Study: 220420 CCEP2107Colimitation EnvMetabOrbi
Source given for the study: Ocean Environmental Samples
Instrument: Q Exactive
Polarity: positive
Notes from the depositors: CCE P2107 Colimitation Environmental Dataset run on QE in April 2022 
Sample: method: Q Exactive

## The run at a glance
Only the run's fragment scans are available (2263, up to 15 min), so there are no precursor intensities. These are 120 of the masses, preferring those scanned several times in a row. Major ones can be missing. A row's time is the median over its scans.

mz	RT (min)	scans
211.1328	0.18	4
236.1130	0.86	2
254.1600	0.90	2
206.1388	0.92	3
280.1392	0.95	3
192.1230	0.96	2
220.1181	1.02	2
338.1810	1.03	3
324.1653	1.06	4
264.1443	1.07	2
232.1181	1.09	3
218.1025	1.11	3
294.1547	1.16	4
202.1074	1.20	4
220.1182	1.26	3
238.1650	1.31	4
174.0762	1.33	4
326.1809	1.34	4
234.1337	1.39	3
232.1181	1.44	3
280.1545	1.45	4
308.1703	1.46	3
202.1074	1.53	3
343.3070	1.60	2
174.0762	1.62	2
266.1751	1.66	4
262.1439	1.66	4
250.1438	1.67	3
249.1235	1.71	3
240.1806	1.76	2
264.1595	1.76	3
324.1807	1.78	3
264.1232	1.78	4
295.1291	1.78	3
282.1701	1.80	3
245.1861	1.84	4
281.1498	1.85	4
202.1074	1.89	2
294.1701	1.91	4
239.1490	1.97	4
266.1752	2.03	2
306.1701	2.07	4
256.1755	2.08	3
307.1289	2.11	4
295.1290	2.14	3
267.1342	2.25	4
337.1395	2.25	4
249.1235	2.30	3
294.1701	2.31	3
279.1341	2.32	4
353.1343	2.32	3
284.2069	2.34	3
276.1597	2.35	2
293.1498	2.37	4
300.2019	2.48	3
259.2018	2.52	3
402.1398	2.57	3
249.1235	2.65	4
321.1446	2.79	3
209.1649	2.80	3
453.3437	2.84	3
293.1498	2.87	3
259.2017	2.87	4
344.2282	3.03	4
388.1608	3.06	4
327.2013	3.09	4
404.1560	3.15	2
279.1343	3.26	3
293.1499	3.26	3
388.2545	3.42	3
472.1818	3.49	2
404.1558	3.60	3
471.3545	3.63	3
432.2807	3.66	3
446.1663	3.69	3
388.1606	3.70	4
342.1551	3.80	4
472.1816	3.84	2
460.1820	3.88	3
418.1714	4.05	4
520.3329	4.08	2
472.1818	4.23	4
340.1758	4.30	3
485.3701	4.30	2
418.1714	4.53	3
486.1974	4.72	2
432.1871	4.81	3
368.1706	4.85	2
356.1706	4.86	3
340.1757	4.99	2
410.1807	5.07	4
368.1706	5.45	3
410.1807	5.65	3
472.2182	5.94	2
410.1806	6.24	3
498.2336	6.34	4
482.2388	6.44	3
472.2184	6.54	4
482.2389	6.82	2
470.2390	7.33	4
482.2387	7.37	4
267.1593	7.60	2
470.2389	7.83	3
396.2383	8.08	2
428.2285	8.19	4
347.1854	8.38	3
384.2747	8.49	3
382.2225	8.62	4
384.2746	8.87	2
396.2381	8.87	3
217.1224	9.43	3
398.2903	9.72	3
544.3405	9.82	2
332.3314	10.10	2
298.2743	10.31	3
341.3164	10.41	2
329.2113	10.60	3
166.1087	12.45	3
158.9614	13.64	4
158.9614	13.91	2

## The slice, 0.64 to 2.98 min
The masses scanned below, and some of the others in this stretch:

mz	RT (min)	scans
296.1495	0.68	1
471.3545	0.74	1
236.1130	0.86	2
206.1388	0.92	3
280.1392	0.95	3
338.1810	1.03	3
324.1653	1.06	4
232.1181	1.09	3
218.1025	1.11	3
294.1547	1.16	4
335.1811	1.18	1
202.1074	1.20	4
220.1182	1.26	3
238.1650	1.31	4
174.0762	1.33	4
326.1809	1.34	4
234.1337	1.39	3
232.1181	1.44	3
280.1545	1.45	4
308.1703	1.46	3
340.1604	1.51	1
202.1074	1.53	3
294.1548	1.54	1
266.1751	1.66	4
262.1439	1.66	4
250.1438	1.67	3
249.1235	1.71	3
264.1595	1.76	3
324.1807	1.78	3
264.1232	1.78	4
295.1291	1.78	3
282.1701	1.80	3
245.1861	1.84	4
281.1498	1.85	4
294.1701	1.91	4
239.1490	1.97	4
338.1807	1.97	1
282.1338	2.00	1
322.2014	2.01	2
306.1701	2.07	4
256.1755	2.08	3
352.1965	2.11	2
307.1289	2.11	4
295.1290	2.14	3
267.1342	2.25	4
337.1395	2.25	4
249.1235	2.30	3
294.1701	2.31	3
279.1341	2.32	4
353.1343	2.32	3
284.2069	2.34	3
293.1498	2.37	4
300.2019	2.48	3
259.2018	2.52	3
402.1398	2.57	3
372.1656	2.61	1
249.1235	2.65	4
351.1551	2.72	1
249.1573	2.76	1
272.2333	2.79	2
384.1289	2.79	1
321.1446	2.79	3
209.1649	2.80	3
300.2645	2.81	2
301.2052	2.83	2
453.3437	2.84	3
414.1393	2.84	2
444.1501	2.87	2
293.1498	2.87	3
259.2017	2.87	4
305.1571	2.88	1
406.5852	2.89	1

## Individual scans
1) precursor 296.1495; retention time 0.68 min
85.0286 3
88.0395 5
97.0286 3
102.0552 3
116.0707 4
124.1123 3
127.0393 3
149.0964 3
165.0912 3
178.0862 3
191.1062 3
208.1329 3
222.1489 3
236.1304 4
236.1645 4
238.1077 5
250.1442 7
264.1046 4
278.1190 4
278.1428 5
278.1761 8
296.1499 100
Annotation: Best ion formula, uncertain: C15H22NO5+. (p = 0.74).
Peak formulas, by exact mass: 85.0286 C4H5O2+; 88.0395 C3H6NO2+; 97.0286 C5H5O2+; 102.0552 C4H8NO2+; 116.0707 C5H10NO2+; 124.1123 C8H14N+; 127.0393 C6H7O3+; 149.0964 C10H13O+; 165.0912 C10H13O2+; 178.0862 C10H12NO2+; 191.1062 C12H15O2+; 208.1329 C12H18NO2+ (C3H4O3 lost); 222.1489 C13H20NO2+ (C2H2O3 lost); 238.1077 C12H16NO4+ (C3H6O lost); 250.1442 C14H20NO3+ (CH2O2 lost); 296.1499 C15H22NO5+ precursor

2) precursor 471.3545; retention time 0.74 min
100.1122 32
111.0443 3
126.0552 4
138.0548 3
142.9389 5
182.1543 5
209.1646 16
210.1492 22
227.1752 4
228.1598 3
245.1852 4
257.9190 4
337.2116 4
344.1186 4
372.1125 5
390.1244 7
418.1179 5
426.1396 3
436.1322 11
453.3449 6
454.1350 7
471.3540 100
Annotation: Best ion formula, uncertain: C24H47N4O5+. (p = 0.57).
Peak formulas, by exact mass: 100.1122 C6H14N+; 111.0443 C6H7O2+; 126.0552 C6H8NO2+; 138.0548 C7H8NO2+; 182.1543 C11H20NO+; 209.1646 C12H21N2O+; 210.1492 C12H20NO2+; 227.1752 C12H23N2O2+; 228.1598 C12H22NO3+; 245.1852 C12H25N2O3+; 453.3449 C24H45N4O4+ (H2O lost); 471.3540 C24H47N4O5+ precursor
Possible structures for C24H46N4O5 [M+H]+ (probability): NCCCCCCNC(=O)CCCCC(=O)NCCCCCCNC(=O)CCCCC(=O)O 0.38; other 0.62

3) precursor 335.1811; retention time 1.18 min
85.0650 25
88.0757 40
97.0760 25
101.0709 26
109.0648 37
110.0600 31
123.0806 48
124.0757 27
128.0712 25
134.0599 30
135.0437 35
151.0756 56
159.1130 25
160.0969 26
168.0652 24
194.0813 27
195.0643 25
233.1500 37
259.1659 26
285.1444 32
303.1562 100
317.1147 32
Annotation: Best ion formula, uncertain: C14H27N2O7+. This ion alone may not settle the call. (p = 0.74).
Peak formulas, by exact mass: 85.0650 C5H9O+; 88.0757 C4H10NO+; 97.0760 C5H9N2+; 101.0709 C4H9N2O+; 109.0648 C7H9O+; 110.0600 C6H8NO+; 123.0806 C8H11O+; 124.0757 C7H10NO+; 128.0712 C6H10NO2+; 134.0599 C8H8NO+; 135.0437 C8H7O2+; 151.0756 C9H11O2+; 159.1130 C7H15N2O2+; 160.0969 C7H14NO3+; 168.0652 C8H10NO3+; 233.1500 C10H21N2O4+; 259.1659 C12H23N2O4+ (C2H4O3 lost); 285.1444 C13H21N2O5+; 303.1562 C13H23N2O6+ (CH4O lost)

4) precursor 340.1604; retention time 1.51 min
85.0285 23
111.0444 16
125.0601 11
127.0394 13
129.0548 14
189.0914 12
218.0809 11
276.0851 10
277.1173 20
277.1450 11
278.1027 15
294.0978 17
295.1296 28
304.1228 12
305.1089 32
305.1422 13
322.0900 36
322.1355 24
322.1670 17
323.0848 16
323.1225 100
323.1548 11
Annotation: Low-mass fragments fit 129.0548 C6H9O3+, 127.0394 C6H7O3+, 125.0601 C7H9O2+, 111.0444 C6H7O2+, 85.0285 C4H5O2+.

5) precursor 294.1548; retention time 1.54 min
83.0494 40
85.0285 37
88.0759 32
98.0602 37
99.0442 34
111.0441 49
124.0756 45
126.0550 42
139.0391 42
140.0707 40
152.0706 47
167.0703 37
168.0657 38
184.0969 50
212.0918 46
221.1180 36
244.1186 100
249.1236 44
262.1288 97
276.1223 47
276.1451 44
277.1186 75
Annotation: Ion C12H24NO7+, likely [M+H]+ of C12H23NO7; structure open. (p = 0.86).
Peak formulas, by exact mass: 83.0494 C5H7O+; 85.0285 C4H5O2+; 88.0759 C4H10NO+; 98.0602 C5H8NO+; 99.0442 C5H7O2+; 111.0441 C6H7O2+; 124.0756 C7H10NO+; 126.0550 C6H8NO2+; 139.0391 C7H7O3+; 140.0707 C7H10NO2+; 152.0706 C8H10NO2+; 167.0703 C9H11O3+; 184.0969 C9H14NO3+; 212.0918 C10H14NO4+; 244.1186 C11H18NO5+; 262.1288 C11H20NO6+ (CH4O lost); 276.1451 C12H22NO6+ (H2O lost)

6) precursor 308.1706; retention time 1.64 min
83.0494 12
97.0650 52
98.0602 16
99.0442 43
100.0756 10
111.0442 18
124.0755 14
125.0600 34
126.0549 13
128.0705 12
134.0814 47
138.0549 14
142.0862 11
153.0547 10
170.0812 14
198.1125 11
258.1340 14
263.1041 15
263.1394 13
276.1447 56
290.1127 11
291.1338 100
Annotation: Best ion formula, uncertain: C13H26NO7+. This spectrum alone may not be enough to confirm it. (p = 0.62).
Peak formulas, by exact mass: 83.0494 C5H7O+; 97.0650 C6H9O+; 99.0442 C5H7O2+; 111.0442 C6H7O2+; 125.0600 C7H9O2+; 153.0547 C8H9O3+; 198.1125 C10H16NO3+; 258.1340 C12H20NO5+; 276.1447 C12H22NO6+ (CH4O lost)

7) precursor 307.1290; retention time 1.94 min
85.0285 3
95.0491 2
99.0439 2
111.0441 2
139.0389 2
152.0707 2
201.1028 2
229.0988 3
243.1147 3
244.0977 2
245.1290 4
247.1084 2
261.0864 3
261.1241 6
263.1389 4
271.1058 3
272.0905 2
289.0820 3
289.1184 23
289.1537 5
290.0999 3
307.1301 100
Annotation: Composition C15H19N2O5+; not identified further. (p = 1.00).
Peak formulas, by exact mass: 85.0285 C4H5O2+; 95.0491 C6H7O+; 99.0439 C5H7O2+; 111.0441 C6H7O2+; 139.0389 C7H7O3+; 152.0707 C8H10NO2+; 201.1028 C12H13N2O+; 244.0977 C14H14NO3+ (CH5NO2 lost); 245.1290 C14H17N2O2+ (CH2O3 lost); 247.1084 C13H15N2O3+ (C2H4O2 lost); 261.0864 C13H13N2O4+ (C2H6O lost); 261.1241 C14H17N2O3+ (CH2O2 lost); 263.1389 C14H19N2O3+ (CO2 lost); 289.1184 C15H17N2O4+ (H2O lost); 307.1301 C15H19N2O5+ precursor

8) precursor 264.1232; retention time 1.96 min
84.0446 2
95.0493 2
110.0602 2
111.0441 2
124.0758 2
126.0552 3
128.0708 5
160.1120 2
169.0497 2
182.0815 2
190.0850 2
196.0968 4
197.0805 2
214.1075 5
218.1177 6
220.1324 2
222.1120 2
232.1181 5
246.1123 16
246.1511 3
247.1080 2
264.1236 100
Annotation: Composition C14H18NO4+; not identified further. (p = 1.00).
Peak formulas, by exact mass: 84.0446 C4H6NO+; 95.0493 C6H7O+; 110.0602 C6H8NO+; 111.0441 C6H7O2+; 124.0758 C7H10NO+; 126.0552 C6H8NO2+; 128.0708 C6H10NO2+; 160.1120 C11H14N+; 169.0497 C8H9O4+ (C6H9N lost); 182.0815 C9H12NO3+ (C5H6O lost); 196.0968 C10H14NO3+ (C4H4O lost); 197.0805 C10H13O4+ (C4H5N lost); 214.1075 C10H16NO4+ (C4H2 lost); 218.1177 C13H16NO2+ (CH2O2 lost); 222.1120 C12H16NO3+ (C2H2O lost); 246.1123 C14H16NO3+ (H2O lost); 264.1236 C14H18NO4+ precursor

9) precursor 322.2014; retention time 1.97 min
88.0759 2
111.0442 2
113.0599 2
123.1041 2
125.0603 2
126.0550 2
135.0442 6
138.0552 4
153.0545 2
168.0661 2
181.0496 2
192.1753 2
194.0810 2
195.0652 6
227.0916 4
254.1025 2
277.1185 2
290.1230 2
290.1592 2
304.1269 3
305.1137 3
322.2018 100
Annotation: Composition C18H28NO4+; not identified further. (p = 0.98).
Peak formulas, by exact mass: 88.0759 C4H10NO+; 111.0442 C6H7O2+; 113.0599 C6H9O2+; 125.0603 C7H9O2+; 126.0550 C6H8NO2+; 135.0442 C8H7O2+; 138.0552 C7H8NO2+; 153.0545 C8H9O3+; 168.0661 C8H10NO3+; 181.0496 C9H9O4+; 192.1753 C13H22N+; 194.0810 C10H12NO3+; 195.0652 C10H11O4+; 322.2018 C18H28NO4+ precursor

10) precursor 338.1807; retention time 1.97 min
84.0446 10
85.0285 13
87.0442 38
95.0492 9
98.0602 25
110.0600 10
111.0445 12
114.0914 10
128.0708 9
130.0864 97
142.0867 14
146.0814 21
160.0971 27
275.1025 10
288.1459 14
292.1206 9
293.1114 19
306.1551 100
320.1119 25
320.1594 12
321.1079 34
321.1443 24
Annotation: Ion C14H28NO8+, likely [M+H]+ of C14H27NO8; structure open. (p = 0.95).
Peak formulas, by exact mass: 84.0446 C4H6NO+; 85.0285 C4H5O2+; 87.0442 C4H7O2+; 95.0492 C6H7O+; 98.0602 C5H8NO+; 110.0600 C6H8NO+; 111.0445 C6H7O2+; 114.0914 C6H12NO+; 128.0708 C6H10NO2+; 130.0864 C6H12NO2+; 142.0867 C7H12NO2+; 146.0814 C6H12NO3+; 160.0971 C7H14NO3+; 306.1551 C13H24NO7+ (CH4O lost)

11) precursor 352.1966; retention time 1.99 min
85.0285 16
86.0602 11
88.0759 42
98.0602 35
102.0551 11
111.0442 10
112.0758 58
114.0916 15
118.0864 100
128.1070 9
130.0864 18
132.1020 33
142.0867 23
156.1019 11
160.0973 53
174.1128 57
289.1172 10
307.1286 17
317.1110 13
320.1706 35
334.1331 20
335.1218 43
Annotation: Ion C15H30NO8+, likely [M+H]+ of C15H29NO8; structure open. (p = 0.96). Class: Organooxygen compounds.
Peak formulas, by exact mass: 85.0285 C4H5O2+; 86.0602 C4H8NO+; 88.0759 C4H10NO+; 98.0602 C5H8NO+; 102.0551 C4H8NO2+; 111.0442 C6H7O2+; 112.0758 C6H10NO+; 114.0916 C6H12NO+; 118.0864 C5H12NO2+; 128.1070 C7H14NO+; 130.0864 C6H12NO2+; 132.1020 C6H14NO2+; 142.0867 C7H12NO2+; 156.1019 C8H14NO2+; 160.0973 C7H14NO3+; 174.1128 C8H16NO3+; 320.1706 C14H26NO7+ (CH4O lost)

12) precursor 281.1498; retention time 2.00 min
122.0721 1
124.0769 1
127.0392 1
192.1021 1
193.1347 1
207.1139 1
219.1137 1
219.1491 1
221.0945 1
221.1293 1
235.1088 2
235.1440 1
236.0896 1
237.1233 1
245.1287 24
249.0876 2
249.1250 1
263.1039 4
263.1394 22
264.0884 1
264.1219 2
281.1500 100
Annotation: Composition C14H21N2O4+; not identified further. (p = 0.99).
Peak formulas, by exact mass: 127.0392 C6H7O3+; 219.1491 C13H19N2O+ (CH2O3 lost); 221.1293 C12H17N2O2+ (C2H4O2 lost); 235.1088 C12H15N2O3+ (C2H6O lost); 235.1440 C13H19N2O2+ (CH2O2 lost); 237.1233 C12H17N2O3+ (C2H4O lost); 245.1287 C14H17N2O2+ (2 H2O lost); 263.1394 C14H19N2O3+ (H2O lost); 281.1500 C14H21N2O4+ precursor
Possible structures for C14H20N2O4 [M+H]+ (probability): NCCCC(NC(Cc1ccccc1)C(=O)O)C(=O)O 0.16; 2,5-bis(propylamino)terephthalic acid, CCCNc1cc(C(=O)O)c(NCCC)cc1C(=O)O 0.09; other 0.75

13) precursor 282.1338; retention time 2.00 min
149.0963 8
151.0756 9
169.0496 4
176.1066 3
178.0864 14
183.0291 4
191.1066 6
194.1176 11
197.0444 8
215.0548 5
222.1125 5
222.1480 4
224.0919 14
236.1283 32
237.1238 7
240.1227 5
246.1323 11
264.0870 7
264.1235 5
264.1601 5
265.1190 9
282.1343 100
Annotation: Ion C14H20NO5+, likely [M+H]+ of C14H19NO5; structure open. (p = 0.97).
Peak formulas, by exact mass: 149.0963 C10H13O+; 151.0756 C9H11O2+; 169.0496 C8H9O4+; 176.1066 C11H14NO+; 178.0864 C10H12NO2+; 183.0291 C8H7O5+ (C6H13N lost); 191.1066 C12H15O2+ (C2H5NO3 lost); 194.1176 C11H16NO2+ (C3H4O3 lost); 197.0444 C9H9O5+ (C5H11N lost); 222.1125 C12H16NO3+ (C2H4O2 lost); 224.0919 C11H14NO4+ (C3H6O lost); 236.1283 C13H18NO3+ (CH2O2 lost); 240.1227 C12H18NO4+ (C2H2O lost); 264.1235 C14H18NO4+ (H2O lost); 282.1343 C14H20NO5+ precursor

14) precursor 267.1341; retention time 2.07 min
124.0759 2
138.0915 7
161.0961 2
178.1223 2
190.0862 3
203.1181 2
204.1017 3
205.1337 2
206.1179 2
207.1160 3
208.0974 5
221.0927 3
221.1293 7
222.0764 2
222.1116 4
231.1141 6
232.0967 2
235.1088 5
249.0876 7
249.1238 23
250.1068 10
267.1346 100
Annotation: Composition C13H19N2O4+; not identified further. (p = 0.95).
Peak formulas, by exact mass: 124.0759 C7H10NO+; 138.0915 C8H12NO+; 161.0961 C11H13O+; 178.1223 C11H16NO+ (C2H3NO3 lost); 190.0862 C11H12NO2+ (C2H7NO2 lost); 203.1181 C12H15N2O+ (CH2O2 + H2O lost); 204.1017 C12H14NO2+ (CH5NO2 lost); 205.1337 C12H17N2O+ (CH2O3 lost); 206.1179 C12H16NO2+ (CH3NO2 lost); 208.0974 C11H14NO3+ (C2H5NO lost); 221.0927 C11H13N2O3+ (C2H6O lost); 221.1293 C12H17N2O2+ (CH2O2 lost); 222.0764 C11H12NO4+ (C2H7N lost); 232.0967 C13H14NO3+ (H2O + NH3 lost); 235.1088 C12H15N2O3+ (CH4O lost); 249.1238 C13H17N2O3+ (H2O lost); 250.1068 C13H16NO4+ (NH3 lost); 267.1346 C13H19N2O4+ precursor

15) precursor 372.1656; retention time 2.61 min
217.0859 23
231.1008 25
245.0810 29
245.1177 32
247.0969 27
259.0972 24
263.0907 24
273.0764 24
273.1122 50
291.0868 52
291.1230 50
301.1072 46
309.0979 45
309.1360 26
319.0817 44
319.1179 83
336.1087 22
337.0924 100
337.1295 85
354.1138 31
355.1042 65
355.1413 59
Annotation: Ion C17H26NO8+, likely [M+NH4]+ of C17H22O8; structure open. (p = 0.97).
Peak formulas, by exact mass: 231.1008 C14H15O3+; 245.0810 C14H13O4+; 245.1177 C15H17O3+; 247.0969 C14H15O4+; 259.0972 C15H15O4+; 263.0907 C14H15O5+; 273.0764 C15H13O5+; 273.1122 C16H17O4+; 291.0868 C15H15O6+; 291.1230 C16H19O5+; 301.1072 C17H17O5+; 309.0979 C15H17O7+; 319.1179 C17H19O6+ (2 H2O + NH3 lost)

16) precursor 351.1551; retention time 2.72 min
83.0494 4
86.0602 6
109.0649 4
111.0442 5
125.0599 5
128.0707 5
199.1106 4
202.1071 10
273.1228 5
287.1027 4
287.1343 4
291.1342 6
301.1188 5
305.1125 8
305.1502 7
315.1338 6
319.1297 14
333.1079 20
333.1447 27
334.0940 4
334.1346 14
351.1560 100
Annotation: Best ion formula, uncertain: C17H23N2O6+. This scan alone may not settle the call. (p = 0.83).
Peak formulas, by exact mass: 83.0494 C5H7O+; 86.0602 C4H8NO+; 109.0649 C7H9O+; 111.0442 C6H7O2+; 125.0599 C7H9O2+; 128.0707 C6H10NO2+; 202.1071 C9H16NO4+; 273.1228 C15H17N2O3+ (C2H6O3 lost); 287.1027 C15H15N2O4+; 291.1342 C15H19N2O4+ (C2H4O2 lost); 301.1188 C16H17N2O4+; 305.1125 C15H17N2O5+ (C2H6O lost); 305.1502 C16H21N2O4+ (CH2O2 lost); 315.1338 C17H19N2O4+ (2 H2O lost); 319.1297 C16H19N2O5+ (CH4O lost); 333.1447 C17H21N2O5+ (H2O lost); 351.1560 C17H23N2O6+ precursor

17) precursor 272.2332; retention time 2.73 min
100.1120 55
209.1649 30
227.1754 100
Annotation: Candidate ion formulas, none certain: C14H30N3O2+ 0.84. Top candidate: [M+H]+ of C14H29N3O2. Assuming C14H30N3O2+: assigned ions: 227.1754 C12H23N2O2+, 209.1649 C12H21N2O+, 100.1120 C6H14N+. Precursor loses C2H7N to 227.1754.

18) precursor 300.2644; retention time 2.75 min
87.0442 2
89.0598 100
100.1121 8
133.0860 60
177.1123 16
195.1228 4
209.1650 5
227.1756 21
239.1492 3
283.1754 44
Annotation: Low-mass fragments fit 100.1121 C6H14N+, 89.0598 C4H9O2+. Commonly read as 89.0598 (polyethylene glycol unit), though other structures fit.

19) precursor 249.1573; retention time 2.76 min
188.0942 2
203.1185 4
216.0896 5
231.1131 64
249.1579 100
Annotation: Composition C12H22N2NaO2+; not identified further. This ion alone may not settle the call.

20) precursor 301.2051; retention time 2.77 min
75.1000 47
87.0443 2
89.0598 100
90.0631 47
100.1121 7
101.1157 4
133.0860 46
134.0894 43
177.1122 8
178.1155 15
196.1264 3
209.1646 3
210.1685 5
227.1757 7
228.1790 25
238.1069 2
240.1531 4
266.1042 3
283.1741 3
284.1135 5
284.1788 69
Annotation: Best ion formula, uncertain: C12H30NO7+. What was isolated is the M+1 isotope of that ion.

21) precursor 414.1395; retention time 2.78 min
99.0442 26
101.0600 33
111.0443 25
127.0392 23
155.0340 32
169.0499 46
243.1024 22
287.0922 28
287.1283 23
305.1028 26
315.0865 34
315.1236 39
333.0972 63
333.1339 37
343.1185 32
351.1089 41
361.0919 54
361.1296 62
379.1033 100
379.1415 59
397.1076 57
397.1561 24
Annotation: Ion C18H24NO10+, likely [M+NH4]+ of C18H20O10; structure open. (p = 0.88).
Peak formulas, by exact mass: 99.0442 C5H7O2+; 101.0600 C5H9O2+; 111.0443 C6H7O2+; 127.0392 C6H7O3+; 155.0340 C7H7O4+; 169.0499 C8H9O4+; 243.1024 C15H15O3+; 287.0922 C16H15O5+; 287.1283 C17H19O4+; 305.1028 C16H17O6+; 315.0865 C17H15O6+; 333.0972 C17H17O7+; 361.0919 C18H17O8+ (2 H2O + NH3 lost); 379.1033 C18H19O9+ (H2O + NH3 lost)

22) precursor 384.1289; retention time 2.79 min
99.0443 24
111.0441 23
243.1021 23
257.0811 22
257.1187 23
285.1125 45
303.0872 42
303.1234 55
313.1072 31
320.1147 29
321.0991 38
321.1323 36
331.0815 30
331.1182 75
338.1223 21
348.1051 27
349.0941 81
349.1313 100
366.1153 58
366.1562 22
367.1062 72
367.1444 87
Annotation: Best ion formula, uncertain: C17H22NO9+.

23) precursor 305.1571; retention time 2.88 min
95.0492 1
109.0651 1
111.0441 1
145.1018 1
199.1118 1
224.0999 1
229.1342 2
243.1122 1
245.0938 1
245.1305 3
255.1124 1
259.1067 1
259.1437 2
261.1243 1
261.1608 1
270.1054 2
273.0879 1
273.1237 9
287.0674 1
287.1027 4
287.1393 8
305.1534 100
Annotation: Reads as calcium adduct ion (CaC12H29N2O2S+). (p = 0.54)

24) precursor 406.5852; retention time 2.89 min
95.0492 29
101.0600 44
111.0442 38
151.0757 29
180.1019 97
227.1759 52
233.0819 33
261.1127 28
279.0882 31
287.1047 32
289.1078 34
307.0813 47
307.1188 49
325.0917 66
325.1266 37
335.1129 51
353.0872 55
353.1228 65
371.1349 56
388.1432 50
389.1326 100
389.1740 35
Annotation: Low-mass fragments fit 151.0757 C9H11O2+, 111.0442 C6H7O2+, 101.0600 C5H9O2+, 95.0492 C6H7O+.

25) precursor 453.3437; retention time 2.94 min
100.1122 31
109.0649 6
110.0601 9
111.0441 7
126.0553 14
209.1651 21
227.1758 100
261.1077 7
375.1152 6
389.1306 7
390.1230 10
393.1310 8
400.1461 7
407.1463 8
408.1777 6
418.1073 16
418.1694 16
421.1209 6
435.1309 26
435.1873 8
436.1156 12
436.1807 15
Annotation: Best ion formula, uncertain: C24H45N4O4+. (p = 0.74).
Peak formulas, by exact mass: 100.1122 C6H14N+; 109.0649 C7H9O+; 110.0601 C6H8NO+; 111.0441 C6H7O2+; 126.0553 C6H8NO2+; 209.1651 C12H21N2O+; 227.1758 C12H23N2O2+

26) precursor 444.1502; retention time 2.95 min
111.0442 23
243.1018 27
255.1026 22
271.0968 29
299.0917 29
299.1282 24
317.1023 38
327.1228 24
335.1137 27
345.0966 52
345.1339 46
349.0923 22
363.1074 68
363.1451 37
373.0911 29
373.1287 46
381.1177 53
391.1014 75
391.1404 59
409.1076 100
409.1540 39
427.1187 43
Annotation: Ion C19H26NO11+, likely [M+NH4]+ of C19H22O11; structure open. (p = 0.97).
Peak formulas, by exact mass: 111.0442 C6H7O2+; 243.1018 C15H15O3+; 255.1026 C16H15O3+; 271.0968 C16H15O4+; 299.0917 C17H15O5+; 299.1282 C18H19O4+; 317.1023 C17H17O6+; 335.1137 C17H19O7+; 345.0966 C18H17O7+; 349.0923 C17H17O8+; 363.1074 C18H19O8+; 373.0911 C19H17O8+; 381.1177 C18H21O9+ (CH5NO2 lost)

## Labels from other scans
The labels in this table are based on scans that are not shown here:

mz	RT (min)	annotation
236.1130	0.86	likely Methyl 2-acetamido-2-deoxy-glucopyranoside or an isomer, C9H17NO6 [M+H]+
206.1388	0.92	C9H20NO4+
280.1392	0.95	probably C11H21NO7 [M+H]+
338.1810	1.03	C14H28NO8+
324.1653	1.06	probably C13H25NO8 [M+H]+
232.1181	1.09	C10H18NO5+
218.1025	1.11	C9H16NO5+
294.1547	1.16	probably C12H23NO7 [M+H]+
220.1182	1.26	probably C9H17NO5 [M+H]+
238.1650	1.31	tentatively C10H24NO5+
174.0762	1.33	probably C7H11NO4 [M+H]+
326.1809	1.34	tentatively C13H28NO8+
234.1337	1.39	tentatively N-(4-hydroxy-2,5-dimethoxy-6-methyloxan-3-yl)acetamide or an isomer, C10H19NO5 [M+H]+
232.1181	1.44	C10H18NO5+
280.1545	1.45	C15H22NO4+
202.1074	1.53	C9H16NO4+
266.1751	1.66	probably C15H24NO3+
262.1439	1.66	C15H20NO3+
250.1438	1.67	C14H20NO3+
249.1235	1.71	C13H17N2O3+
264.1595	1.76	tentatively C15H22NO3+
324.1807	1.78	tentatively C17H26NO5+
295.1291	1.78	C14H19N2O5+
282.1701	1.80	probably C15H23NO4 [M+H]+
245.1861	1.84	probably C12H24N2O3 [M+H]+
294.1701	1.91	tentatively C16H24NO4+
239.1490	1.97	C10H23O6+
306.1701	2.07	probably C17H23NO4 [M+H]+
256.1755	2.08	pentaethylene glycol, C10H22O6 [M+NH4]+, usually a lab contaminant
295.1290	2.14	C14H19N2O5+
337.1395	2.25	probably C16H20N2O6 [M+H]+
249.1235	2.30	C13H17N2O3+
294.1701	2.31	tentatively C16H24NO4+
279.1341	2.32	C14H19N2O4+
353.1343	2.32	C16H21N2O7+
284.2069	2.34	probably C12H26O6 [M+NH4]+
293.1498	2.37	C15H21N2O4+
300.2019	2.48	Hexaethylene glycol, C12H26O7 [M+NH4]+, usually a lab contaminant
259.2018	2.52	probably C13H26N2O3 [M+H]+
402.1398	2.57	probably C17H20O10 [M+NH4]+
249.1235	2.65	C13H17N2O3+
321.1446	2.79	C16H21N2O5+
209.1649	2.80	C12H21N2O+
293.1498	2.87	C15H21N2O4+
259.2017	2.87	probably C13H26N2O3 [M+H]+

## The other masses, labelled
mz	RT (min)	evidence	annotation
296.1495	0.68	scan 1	tentatively C15H22NO5+
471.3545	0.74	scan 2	tentatively C24H47N4O5+
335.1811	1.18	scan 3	tentatively C14H27N2O7+
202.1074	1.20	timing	probably [M+H-H2O]+ of the molecule that gives 220.1182 (C9H17NO5)
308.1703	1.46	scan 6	tentatively C13H26NO7+
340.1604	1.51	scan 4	not assigned
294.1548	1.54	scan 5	probably C12H23NO7 [M+H]+
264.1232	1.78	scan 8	C14H18NO4+
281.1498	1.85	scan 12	C14H21N2O4+
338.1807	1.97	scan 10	probably C14H27NO8 [M+H]+
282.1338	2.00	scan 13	probably C14H19NO5 [M+H]+
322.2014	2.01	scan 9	C18H28NO4+
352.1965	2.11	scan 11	probably C15H29NO8 [M+H]+
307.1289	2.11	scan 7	C15H19N2O5+
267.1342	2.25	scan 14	C13H19N2O4+
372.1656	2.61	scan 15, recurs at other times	probably C17H22O8 [M+NH4]+ (perhaps background, or a peak's tail)
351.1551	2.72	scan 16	tentatively C17H23N2O6+
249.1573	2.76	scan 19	probably C12H22N2NaO2+
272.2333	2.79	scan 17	not assigned
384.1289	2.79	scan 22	tentatively C17H22NO9+
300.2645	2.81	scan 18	not assigned
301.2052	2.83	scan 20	perhaps an isotope peak of C12H30NO7+
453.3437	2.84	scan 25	tentatively C24H45N4O4+
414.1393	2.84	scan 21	probably C18H20O10 [M+NH4]+
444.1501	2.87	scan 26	probably C19H22O11 [M+NH4]+
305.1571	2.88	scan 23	probably a calcium adduct ion
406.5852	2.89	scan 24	not assigned

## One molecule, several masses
- At 1.26 min, 2 masses probably come from one molecule, C9H17NO5: 220.1182 [M+H]+ and 202.1074 [M+H-H2O]+.